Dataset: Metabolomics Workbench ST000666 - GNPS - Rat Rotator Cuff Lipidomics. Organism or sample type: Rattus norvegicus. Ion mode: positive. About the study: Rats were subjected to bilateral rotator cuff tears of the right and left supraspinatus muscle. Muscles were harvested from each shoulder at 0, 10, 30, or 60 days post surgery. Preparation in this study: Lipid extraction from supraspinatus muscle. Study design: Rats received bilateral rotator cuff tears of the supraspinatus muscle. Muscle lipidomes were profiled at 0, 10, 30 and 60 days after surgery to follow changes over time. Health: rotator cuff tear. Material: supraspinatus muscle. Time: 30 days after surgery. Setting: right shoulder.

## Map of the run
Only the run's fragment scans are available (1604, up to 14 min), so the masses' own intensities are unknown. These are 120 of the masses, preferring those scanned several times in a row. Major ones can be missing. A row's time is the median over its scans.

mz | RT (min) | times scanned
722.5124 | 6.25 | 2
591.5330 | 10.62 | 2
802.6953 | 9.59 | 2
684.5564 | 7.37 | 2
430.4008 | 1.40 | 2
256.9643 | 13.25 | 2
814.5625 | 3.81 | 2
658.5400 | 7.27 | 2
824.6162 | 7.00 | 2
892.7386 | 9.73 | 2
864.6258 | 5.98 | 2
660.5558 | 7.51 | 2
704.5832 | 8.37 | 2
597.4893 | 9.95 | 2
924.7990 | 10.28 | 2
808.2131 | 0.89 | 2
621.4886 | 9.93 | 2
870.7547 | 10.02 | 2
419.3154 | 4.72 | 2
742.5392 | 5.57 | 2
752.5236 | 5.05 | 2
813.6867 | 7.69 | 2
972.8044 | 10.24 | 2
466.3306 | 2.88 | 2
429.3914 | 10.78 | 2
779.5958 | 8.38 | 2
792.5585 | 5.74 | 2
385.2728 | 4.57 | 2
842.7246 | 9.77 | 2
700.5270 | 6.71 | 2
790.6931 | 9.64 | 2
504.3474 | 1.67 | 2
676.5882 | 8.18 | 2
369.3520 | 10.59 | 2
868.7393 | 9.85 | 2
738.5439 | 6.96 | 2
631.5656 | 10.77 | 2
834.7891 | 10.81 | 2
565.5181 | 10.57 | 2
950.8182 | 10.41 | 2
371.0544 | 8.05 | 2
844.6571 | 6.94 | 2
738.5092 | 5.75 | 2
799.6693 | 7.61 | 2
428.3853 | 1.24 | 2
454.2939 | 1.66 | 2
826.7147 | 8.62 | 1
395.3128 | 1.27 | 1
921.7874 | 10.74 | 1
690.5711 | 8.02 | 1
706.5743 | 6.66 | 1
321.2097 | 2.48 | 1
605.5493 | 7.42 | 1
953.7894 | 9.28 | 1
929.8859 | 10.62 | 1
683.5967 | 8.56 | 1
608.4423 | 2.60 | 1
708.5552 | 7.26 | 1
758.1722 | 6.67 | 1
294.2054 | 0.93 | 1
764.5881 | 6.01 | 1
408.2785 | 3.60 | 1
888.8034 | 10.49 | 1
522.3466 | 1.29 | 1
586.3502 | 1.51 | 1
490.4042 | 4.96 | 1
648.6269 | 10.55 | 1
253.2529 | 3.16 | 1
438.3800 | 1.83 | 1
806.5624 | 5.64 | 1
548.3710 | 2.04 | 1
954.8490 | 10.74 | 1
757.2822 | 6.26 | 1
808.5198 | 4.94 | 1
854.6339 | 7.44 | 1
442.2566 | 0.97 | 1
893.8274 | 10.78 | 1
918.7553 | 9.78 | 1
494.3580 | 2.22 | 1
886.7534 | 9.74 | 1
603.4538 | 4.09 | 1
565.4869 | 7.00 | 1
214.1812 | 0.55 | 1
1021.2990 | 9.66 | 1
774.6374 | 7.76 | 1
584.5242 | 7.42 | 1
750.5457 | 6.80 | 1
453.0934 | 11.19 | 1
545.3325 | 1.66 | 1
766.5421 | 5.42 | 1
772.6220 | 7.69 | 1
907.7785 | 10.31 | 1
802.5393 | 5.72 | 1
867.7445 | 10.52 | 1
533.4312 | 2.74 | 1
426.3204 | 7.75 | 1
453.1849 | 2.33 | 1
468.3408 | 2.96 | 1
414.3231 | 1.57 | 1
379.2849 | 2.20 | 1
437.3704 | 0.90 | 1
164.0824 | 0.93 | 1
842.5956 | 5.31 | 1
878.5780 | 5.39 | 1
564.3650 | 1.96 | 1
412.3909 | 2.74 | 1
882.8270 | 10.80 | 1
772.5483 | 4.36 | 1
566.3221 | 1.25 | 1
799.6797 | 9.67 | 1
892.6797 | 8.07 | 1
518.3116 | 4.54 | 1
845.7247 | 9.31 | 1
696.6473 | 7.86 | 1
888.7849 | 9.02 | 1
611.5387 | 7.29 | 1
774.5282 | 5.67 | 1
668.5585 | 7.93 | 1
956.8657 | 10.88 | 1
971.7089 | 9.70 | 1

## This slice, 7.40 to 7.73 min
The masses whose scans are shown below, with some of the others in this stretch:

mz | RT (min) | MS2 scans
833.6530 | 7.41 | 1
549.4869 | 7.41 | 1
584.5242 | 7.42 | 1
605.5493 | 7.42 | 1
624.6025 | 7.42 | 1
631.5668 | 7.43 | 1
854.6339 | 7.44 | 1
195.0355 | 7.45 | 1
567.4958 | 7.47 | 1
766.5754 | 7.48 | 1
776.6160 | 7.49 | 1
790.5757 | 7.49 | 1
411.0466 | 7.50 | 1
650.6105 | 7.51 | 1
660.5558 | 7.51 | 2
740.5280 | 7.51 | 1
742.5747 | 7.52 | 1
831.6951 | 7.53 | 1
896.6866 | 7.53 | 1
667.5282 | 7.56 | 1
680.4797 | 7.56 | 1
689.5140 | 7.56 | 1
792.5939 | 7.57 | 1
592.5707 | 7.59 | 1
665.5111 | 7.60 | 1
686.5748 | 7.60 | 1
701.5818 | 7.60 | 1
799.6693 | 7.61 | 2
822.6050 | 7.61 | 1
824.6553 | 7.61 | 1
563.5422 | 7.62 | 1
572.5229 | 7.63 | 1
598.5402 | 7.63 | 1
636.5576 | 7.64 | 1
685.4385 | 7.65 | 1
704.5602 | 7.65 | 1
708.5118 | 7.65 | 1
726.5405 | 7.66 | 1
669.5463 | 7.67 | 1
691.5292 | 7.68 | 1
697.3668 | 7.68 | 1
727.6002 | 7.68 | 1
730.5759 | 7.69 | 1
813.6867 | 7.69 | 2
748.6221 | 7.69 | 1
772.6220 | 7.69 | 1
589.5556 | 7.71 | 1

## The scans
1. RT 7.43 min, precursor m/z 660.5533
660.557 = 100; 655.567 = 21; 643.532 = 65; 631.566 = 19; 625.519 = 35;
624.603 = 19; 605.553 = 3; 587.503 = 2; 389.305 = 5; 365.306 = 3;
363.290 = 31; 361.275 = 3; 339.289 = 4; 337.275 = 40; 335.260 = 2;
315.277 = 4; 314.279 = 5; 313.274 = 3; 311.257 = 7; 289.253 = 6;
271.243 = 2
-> DG 18:2_20:3, C41H70O5, [M+NH4]+; diacylglycerol by its class-specific fragments.
Peak assignments: 289.253 = C20H33O+; 311.257 = C19H35O3+; 313.274 = C19H37O3+; 337.275 = C21H37O3+; 339.289 = C21H39O3+; 361.275 = C23H37O3+; 363.290 = C23H39O3+; 365.306 = C23H41O3+; 389.305 = C25H41O3+; 605.553 = C39H73O4+ loss of C2HNO; 625.519 = C41H69O4+ loss of H2O + NH3; 643.532 = C41H71O5+ loss of NH3; 660.557 = C41H74NO5+ (precursor)

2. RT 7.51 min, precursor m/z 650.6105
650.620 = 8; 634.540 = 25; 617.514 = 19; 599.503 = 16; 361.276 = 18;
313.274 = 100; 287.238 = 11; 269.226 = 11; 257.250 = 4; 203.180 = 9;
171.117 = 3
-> Candidate ion formulas, none certain: C41H80NO4+, score 0.43.

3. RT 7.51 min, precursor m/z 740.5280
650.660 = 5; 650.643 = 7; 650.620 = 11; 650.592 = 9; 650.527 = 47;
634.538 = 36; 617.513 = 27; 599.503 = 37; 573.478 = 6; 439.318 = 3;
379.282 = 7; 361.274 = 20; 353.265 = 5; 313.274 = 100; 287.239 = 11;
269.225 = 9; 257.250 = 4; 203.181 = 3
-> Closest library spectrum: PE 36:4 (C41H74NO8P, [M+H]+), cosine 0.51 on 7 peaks; too weak to name it.

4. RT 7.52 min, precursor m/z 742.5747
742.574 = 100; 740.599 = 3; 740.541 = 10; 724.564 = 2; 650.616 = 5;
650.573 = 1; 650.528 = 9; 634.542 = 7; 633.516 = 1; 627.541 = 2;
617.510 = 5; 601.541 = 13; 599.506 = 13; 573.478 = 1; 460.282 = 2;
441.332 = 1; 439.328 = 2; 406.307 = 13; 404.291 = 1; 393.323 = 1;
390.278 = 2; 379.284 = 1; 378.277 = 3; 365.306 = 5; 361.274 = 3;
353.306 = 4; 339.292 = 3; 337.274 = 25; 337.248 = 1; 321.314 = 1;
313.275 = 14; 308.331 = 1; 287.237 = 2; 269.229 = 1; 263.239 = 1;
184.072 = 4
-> Probably PC O-34:3, C42H80NO7P, as [M+H]+.
Peak assignments: 184.072 = C5H15NO4P+; 287.237 = C20H31O+; 308.331 = C21H42N+; 313.275 = C19H37O3+; 321.314 = C22H41O+; 337.274 = C21H37O3+; 339.292 = C24H37N+•; 353.306 = C22H41O3+; 361.274 = C23H37O3+; 365.306 = C23H41O3+; 379.284 = C23H39O4+; 404.291 = C21H43NO4P+; 406.307 = C21H45NO4P+; 441.332 = C22H50O6P+; 460.282 = C23H43NO6P+; 599.506 = C39H67O4+; 650.528 = C39H73NO4P+ loss of C3H8O3; 724.564 = C42H79NO6P+ loss of H2O; 742.574 = C42H81NO7P+ (precursor)

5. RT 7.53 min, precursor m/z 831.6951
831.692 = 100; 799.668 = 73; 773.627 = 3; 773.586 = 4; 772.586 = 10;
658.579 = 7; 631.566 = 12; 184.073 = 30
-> Best ion formula, uncertain: C47H96N2O7P+. This ion alone may not settle the call.
Peak assignments: 184.073 = C5H15NO4P+; 799.668 = C46H92N2O6P+ loss of CH4O; 831.692 = C47H96N2O7P+ (precursor)

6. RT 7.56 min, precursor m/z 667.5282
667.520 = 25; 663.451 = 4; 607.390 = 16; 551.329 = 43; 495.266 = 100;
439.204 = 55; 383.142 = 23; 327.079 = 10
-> Best ion formula, uncertain: C43H71O5+. This scan alone may not settle the call. Some main peaks are unassigned, so the spectrum may be mixed.

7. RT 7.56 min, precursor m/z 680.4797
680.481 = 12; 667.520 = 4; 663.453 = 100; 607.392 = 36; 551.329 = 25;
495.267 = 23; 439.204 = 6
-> Likely Tris(2,4-di-tert-butylphenyl)phosphate, CC(C)(C)c1ccc(OP(=O)(Oc2ccc(C(C)(C)C)cc2C(C)(C)C)Oc2ccc(C(C)(C)C)cc2C(C)(C)C)c(C(C)(C)C)c1 (C42H63O4P, [M+NH4]+).
Ranked candidates for C42H63O4P [M+NH4]+: 0.73 Tris(2,4-di-tert-butylphenyl)phosphate, CC(C)(C)c1ccc(OP(=O)(Oc2ccc(C(C)(C)C)cc2C(C)(C)C)Oc2ccc(C(C)(C)C)cc2C(C)(C)C)c(C(C)(C)C)c1; 0.04 tris(3,5-ditert-butylphenyl) phosphate, CC(C)(C)c1cc(OP(=O)(Oc2cc(C(C)(C)C)cc(C(C)(C)C)c2)Oc2cc(C(C)(C)C)cc(C(C)(C)C)c2)cc(C(C)(C)C)c1; 0.23 other
Peak assignments: 439.204 = C26H32O4P+; 495.267 = C30H40O4P+; 551.329 = C34H48O4P+; 607.392 = C38H56O4P+ loss of C4H11N; 663.453 = C42H64O4P+ loss of NH3; 680.481 = C42H67NO4P+ (precursor)

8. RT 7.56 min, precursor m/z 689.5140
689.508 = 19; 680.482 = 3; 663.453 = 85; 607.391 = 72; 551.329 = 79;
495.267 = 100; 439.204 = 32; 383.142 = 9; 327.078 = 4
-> Best ion formula, uncertain: C43H70NaO5+. This ion alone may not settle the call. Some main peaks are unassigned, so the spectrum may be mixed.

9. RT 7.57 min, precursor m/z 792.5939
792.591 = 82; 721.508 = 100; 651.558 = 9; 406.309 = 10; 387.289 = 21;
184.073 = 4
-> Best ion formula, uncertain: C46H83NO7P+. Class: Glycerophospholipids. This scan alone may not settle the call.
Peak assignments: 387.289 = C25H39O3+; 721.508 = C41H72NO7P+•; 792.591 = C46H83NO7P+ (precursor)

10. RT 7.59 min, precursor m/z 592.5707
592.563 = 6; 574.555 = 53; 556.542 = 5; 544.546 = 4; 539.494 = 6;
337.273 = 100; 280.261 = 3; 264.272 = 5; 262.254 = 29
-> Best ion formula, uncertain: C38H74NO3+. This scan alone may not settle the call.
Peak assignments: 262.254 = C18H32N+; 337.273 = C21H37O3+; 544.546 = C37H70NO+ loss of CH4O2; 556.542 = C38H70NO+ loss of 2 H2O; 574.555 = C38H72NO2+ loss of H2O; 592.563 = C38H74NO3+ (precursor)

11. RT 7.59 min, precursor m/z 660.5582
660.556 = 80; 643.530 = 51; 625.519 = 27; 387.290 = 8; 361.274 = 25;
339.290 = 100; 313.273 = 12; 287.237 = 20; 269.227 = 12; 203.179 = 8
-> The fragments point to diacylglycerol: DG 18:1_20:4, C41H70O5, [M+NH4]+.
Peak assignments: 203.179 = C15H23+; 269.227 = C20H29+; 287.237 = C20H31O+; 313.273 = C19H37O3+; 339.290 = C21H39O3+; 361.274 = C23H37O3+; 387.290 = C25H39O3+; 625.519 = C41H69O4+ loss of H2O + NH3; 643.530 = C41H71O5+ loss of NH3; 660.556 = C41H74NO5+ (precursor)

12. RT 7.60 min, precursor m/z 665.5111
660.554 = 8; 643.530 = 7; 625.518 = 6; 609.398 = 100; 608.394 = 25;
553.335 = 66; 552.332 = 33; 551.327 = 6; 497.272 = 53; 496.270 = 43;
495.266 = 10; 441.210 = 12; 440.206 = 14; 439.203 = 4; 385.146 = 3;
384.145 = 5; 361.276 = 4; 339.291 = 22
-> Ion formula C41H70NaO5+; adduct and structure open. This ion alone may not settle the call. Some main peaks are unassigned, so the spectrum may be mixed.

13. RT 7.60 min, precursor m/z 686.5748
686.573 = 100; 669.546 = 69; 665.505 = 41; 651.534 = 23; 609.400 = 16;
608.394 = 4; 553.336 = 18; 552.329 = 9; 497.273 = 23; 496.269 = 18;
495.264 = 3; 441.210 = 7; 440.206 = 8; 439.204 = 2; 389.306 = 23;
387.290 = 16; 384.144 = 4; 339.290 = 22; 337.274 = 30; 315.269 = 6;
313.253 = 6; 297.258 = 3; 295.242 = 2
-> Level 3: DG 40:6 | C43H72O5 | [M+NH4]+. Only the total of carbons and double bonds is known.
Peak assignments: 297.258 = C22H33+; 313.253 = C22H33O+; 315.269 = C22H35O+; 337.274 = C21H37O3+; 339.290 = C21H39O3+; 387.290 = C25H39O3+; 389.306 = C25H41O3+; 651.534 = C43H71O4+ loss of H2O + NH3; 669.546 = C43H73O5+ loss of NH3; 686.573 = C43H76NO5+ (precursor)

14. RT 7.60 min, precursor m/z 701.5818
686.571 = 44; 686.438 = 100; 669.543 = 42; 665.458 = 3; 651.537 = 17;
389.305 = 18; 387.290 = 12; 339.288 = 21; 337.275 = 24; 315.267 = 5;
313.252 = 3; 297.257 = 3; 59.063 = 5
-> Ion formula C43H77N2O5+; adduct and structure open. This ion alone may not settle the call.

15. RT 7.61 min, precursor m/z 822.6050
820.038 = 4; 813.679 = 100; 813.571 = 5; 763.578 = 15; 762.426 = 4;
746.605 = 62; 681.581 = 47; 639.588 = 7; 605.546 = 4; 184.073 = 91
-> Best ion formula, uncertain: C47H85NO8P+. This scan alone may not settle the call.

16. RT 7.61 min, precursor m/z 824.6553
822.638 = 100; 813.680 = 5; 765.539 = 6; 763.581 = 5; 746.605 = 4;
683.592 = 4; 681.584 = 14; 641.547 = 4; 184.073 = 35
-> Best ion formula, uncertain: C48H91NO7P+. This scan alone may not settle the call.

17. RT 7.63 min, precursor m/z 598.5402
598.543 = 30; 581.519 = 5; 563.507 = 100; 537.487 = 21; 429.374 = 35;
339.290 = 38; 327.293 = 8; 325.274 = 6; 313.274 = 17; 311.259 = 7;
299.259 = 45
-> Fragments are those of a diacylglycerol. Mass fits DG 33:1, C36H68O5, as [M+NH4]+. Sum composition; the individual chains are not resolved.
Peak assignments: 299.259 = C18H35O3+; 311.259 = C19H35O3+; 313.274 = C19H37O3+; 325.274 = C20H37O3+; 339.290 = C21H39O3+; 537.487 = C34H65O4+ loss of C2H7NO; 563.507 = C36H67O4+ loss of H2O + NH3; 598.543 = C36H72NO5+ (precursor)

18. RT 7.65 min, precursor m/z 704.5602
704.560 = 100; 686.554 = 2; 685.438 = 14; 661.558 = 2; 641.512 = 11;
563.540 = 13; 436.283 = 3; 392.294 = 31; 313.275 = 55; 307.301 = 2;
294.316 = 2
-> Ion formula C39H79NO7P+; adduct and structure open.
Peak assignments: 313.275 = C19H37O3+; 392.294 = C20H43NO4P+; 436.283 = C21H43NO6P+; 563.540 = C37H71O3+; 704.560 = C39H79NO7P+ (precursor)

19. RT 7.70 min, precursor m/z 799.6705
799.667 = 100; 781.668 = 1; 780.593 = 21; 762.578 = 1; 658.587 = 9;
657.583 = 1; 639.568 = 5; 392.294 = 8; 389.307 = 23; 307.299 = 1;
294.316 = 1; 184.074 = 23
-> SM 41:2;O2, C46H91N2O6P, [M+H]+; sphingomyelin by its class-specific fragments. Sum composition; the individual chains are not resolved.
Peak assignments: 184.074 = C5H15NO4P+; 294.316 = C20H40N+; 307.299 = C21H39O+; 658.587 = C39H81NO4P+; 799.667 = C46H92N2O6P+ (precursor)

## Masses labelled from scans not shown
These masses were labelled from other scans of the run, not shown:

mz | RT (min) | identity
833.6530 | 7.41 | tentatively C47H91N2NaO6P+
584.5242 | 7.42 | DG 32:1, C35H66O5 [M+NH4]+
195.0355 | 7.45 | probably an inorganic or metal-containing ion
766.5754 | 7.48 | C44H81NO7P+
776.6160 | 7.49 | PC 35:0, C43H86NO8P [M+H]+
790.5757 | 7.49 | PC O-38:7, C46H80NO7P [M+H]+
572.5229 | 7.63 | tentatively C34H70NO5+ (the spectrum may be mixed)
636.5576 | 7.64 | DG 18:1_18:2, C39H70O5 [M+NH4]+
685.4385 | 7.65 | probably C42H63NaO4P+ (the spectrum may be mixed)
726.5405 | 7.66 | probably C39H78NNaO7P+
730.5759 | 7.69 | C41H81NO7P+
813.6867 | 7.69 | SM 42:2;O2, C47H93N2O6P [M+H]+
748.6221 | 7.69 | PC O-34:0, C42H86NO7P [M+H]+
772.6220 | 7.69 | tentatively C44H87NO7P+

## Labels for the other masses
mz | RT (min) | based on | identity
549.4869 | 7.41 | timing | probably [M+H-H2O]+ of the molecule that gives 584.5242 (DG 32:1)
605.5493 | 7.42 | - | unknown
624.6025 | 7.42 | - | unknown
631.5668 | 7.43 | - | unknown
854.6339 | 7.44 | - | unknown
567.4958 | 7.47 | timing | probably [M+H]+ of the molecule that gives 584.5242 (DG 32:1)
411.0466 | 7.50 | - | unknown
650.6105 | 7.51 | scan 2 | unknown
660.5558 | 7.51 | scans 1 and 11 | DG 18:2_20:3, C41H70O5 [M+NH4]+
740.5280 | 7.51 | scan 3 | unknown
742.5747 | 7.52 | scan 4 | likely PC O-34:3, C42H80NO7P [M+H]+
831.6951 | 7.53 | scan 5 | tentatively C47H96N2O7P+
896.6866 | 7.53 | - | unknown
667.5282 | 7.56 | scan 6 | tentatively C43H71O5+ (the spectrum may be mixed)
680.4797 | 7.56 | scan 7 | likely Tris(2,4-di-tert-butylphenyl)phosphate, C42H63O4P [M+NH4]+, usually a lab contaminant
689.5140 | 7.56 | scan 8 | tentatively C43H70NaO5+ (the spectrum may be mixed)
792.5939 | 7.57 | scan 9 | tentatively C46H83NO7P+
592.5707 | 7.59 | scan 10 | tentatively C38H74NO3+
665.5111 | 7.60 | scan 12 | probably C41H70NaO5+ (the spectrum may be mixed)
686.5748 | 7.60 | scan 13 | DG 40:6, C43H72O5 [M+NH4]+
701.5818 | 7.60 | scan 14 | probably C43H77N2O5+
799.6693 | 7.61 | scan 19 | SM 41:2;O2, C46H91N2O6P [M+H]+
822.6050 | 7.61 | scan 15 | tentatively C47H85NO8P+
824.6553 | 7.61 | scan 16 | tentatively C48H91NO7P+
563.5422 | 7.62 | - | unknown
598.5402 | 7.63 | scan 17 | DG 33:1, C36H68O5 [M+NH4]+
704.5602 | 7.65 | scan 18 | C39H79NO7P+
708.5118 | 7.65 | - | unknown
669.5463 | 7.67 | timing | probably [M+H]+ of the molecule that gives 686.5748 (DG 40:6)
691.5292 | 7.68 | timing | probably [M+Na]+ of the molecule that gives 686.5748 (DG 40:6)
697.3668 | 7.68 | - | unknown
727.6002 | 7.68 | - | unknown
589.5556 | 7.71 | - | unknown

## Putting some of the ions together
- At 7.42 min, 3 masses probably come from one molecule, DG 32:1 (C35H66O5): 584.5242 [M+NH4]+, 567.4958 [M+H]+ and 549.4869 [M+H-H2O]+.
- At 7.60 min, 3 masses probably come from one molecule, DG 40:6 (C43H72O5): 686.5748 [M+NH4]+, 669.5463 [M+H]+ and 691.5292 [M+Na]+.